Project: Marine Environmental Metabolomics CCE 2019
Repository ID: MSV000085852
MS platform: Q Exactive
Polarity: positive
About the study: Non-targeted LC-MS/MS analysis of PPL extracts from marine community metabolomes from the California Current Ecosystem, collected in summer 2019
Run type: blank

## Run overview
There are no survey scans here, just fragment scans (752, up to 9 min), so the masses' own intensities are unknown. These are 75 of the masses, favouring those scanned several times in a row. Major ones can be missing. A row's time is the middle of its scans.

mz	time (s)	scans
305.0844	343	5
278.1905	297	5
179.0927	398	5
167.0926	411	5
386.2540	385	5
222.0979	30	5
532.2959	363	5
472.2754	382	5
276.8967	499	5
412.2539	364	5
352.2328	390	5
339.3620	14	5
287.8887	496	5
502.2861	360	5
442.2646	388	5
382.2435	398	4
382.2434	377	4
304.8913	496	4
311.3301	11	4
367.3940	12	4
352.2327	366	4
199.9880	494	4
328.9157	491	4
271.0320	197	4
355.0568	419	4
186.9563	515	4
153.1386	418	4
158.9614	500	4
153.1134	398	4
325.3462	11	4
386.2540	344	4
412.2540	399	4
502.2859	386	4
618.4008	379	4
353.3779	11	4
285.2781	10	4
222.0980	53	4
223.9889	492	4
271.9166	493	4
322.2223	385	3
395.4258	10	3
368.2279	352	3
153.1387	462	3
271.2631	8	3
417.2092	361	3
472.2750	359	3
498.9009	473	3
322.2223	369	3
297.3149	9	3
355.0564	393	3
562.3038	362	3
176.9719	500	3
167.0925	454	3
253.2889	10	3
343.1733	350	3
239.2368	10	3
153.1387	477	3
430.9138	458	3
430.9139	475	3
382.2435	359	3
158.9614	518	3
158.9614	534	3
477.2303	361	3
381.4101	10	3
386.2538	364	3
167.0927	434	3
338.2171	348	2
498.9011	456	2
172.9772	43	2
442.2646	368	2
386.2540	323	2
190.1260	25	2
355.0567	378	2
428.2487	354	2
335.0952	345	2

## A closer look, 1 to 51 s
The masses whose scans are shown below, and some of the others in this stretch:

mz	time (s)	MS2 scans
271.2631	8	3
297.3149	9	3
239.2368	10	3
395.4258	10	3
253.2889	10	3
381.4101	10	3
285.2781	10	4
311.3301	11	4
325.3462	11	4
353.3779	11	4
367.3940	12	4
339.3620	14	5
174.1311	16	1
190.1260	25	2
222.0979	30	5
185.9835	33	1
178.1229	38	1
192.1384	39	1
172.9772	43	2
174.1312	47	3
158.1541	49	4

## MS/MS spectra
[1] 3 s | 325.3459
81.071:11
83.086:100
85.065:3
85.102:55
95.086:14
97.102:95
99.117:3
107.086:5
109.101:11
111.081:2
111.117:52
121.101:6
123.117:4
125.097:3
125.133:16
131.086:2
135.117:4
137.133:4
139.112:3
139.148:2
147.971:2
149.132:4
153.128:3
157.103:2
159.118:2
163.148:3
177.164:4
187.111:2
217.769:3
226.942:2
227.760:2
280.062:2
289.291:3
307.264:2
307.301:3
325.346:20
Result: Tentatively the lipid FOH 22:1 (C22H44O, [M+H]+).

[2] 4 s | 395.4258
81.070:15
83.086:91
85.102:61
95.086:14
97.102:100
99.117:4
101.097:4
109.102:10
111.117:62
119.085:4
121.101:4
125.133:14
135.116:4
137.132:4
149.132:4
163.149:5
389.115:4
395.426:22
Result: Ion formula probably C27H55O+.
Chance of each structure for C27H54O [M+H]+: heptacos-19-en-10-ol, CCCCCCCC=CCCCCCCCCC(O)CCCCCCCCC 0.06 | heptacos-18-en-6-ol, CCCCCCCCC=CCCCCCCCCCCCC(O)CCCCC 0.04 | heptacos-18-en-10-ol, CCCCCCCCC=CCCCCCCCC(O)CCCCCCCCC 0.04 | none of these 0.86

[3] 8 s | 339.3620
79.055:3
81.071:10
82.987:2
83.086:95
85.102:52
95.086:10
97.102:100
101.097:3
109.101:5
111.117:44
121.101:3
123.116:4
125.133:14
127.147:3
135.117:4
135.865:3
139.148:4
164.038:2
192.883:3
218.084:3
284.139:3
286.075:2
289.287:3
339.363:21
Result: Ion C23H47O+, likely [M+H]+ of C23H46O; structure open.

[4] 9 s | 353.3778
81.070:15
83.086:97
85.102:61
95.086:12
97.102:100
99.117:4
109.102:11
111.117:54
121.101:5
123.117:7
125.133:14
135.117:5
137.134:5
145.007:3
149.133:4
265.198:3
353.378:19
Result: Ion C24H49O+, likely [M+H]+ of C24H48O; structure open.

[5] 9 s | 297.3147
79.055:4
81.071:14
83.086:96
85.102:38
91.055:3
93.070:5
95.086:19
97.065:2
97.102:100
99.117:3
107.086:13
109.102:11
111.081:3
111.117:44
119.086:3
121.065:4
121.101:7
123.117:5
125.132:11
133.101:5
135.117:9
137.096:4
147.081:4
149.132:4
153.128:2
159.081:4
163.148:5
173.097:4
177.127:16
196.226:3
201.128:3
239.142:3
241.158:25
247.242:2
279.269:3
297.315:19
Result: Ion formula probably C20H41O+.

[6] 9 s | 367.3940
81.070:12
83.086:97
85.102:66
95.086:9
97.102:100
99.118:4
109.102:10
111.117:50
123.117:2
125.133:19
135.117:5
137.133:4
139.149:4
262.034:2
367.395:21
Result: Ion C25H51O+; neutral C25H50O, RDBE 1; structure open.

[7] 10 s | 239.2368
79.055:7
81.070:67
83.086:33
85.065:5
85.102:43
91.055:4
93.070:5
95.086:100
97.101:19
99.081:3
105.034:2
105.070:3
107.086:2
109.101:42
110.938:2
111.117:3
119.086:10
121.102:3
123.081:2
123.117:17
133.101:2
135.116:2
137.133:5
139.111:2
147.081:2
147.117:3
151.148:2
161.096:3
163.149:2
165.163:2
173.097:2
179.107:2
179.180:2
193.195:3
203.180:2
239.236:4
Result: Ion formula C16H31O+; adduct and structure open.

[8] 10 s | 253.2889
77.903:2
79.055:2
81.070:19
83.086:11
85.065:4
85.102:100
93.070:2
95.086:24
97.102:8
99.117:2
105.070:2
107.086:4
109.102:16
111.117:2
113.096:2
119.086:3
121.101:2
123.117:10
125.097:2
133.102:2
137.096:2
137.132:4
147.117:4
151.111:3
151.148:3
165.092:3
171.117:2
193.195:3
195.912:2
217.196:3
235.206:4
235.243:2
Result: Ion formula C18H37+; adduct and structure open.

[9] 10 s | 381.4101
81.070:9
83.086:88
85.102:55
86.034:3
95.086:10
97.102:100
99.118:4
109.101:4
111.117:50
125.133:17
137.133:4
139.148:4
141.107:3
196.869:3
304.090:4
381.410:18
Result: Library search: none. Tentative formulas, best first: C26H53O+ 0.63. If right, neutral C26H52O, [M+H]+. Fragments with one fitting formula: 125.133 C9H17+, 111.117 C8H15+, 97.102 C7H13+, 85.102 C6H13+, 83.086 C6H11+.

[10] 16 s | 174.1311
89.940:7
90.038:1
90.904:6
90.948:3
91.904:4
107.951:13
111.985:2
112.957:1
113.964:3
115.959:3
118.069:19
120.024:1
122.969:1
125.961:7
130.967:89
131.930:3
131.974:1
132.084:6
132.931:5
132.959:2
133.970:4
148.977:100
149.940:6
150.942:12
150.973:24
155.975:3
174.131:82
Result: Ion formula probably C9H20NS+. Some main peaks are unassigned, so the spectrum may be mixed.

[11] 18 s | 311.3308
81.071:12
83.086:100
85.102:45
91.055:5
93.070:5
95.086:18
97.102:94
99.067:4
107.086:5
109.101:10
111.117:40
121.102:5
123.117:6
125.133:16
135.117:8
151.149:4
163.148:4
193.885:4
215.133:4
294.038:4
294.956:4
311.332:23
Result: Ion formula probably C21H43O+.
Chance of each structure for C21H42O [M+H]+: henicosan-6-one, CCCCCCCCCCCCCCCC(=O)CCCCC 0.08 | 6Z-Heneicosen-11-ol, CCCCCC=CCCCC(O)CCCCCCCCCC 0.03 | henicosan-5-one, CCCCCCCCCCCCCCCCC(=O)CCCC 0.03 | none of these 0.86

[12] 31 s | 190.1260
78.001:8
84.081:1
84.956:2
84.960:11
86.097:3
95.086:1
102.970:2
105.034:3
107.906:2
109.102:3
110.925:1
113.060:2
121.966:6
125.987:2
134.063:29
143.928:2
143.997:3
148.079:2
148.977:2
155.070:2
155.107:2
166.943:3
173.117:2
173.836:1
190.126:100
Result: Ion formula probably C9H20NOS+.

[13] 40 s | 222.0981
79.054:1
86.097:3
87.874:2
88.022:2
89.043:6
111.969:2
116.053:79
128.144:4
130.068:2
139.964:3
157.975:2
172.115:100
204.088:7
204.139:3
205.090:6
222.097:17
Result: Tentatively hydroxy N,N-dibutylcarbamodithioate, CCCCN(CCCC)C(=S)SO (C9H19NOS2, [M+H]+).
Chance of each structure for C9H19NOS2 [M+H]+: hydroxy N,N-dibutylcarbamodithioate, CCCCN(CCCC)C(=S)SO 0.54 | none of these 0.46

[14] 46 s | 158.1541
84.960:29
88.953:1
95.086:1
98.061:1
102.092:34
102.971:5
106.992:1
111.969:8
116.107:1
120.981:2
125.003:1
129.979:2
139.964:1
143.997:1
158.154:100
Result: Ion formula C9H20NO+; adduct and structure open. A better scan would help confirm this.

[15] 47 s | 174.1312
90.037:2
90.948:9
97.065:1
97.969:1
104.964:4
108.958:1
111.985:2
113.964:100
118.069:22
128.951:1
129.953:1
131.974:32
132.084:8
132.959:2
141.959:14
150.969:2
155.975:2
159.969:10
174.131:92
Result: Ion formula probably C9H20NS+. This spectrum alone may not be enough to confirm it. Some main peaks are unassigned, so the spectrum may be mixed.

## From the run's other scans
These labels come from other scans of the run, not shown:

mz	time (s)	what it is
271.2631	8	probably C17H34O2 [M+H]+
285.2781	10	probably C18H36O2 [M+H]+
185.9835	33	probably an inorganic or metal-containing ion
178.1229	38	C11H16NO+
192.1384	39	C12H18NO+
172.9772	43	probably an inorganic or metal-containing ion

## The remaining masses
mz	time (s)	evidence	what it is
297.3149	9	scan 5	tentatively C20H41O+
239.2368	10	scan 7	C16H31O+
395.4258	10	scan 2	tentatively C27H55O+
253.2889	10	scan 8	C18H37+
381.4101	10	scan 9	unlabelled
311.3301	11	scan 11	tentatively C21H43O+
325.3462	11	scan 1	tentatively FOH 22:1, C22H44O [M+H]+
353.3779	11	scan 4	probably C24H48O [M+H]+
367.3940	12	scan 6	C25H51O+
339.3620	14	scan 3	probably C23H46O [M+H]+
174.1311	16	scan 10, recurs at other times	tentatively C9H20NS+ (the spectrum may be mixed) (perhaps background, or a peak's tail)
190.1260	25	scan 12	tentatively C9H20NOS+
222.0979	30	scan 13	tentatively hydroxy N,N-dibutylcarbamodithioate, C9H19NOS2 [M+H]+, usually a lab contaminant
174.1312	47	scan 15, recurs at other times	tentatively C9H20NS+ (the spectrum may be mixed) (perhaps background, or a peak's tail)
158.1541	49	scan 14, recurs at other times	probably C9H20NO+ (perhaps background, or a peak's tail)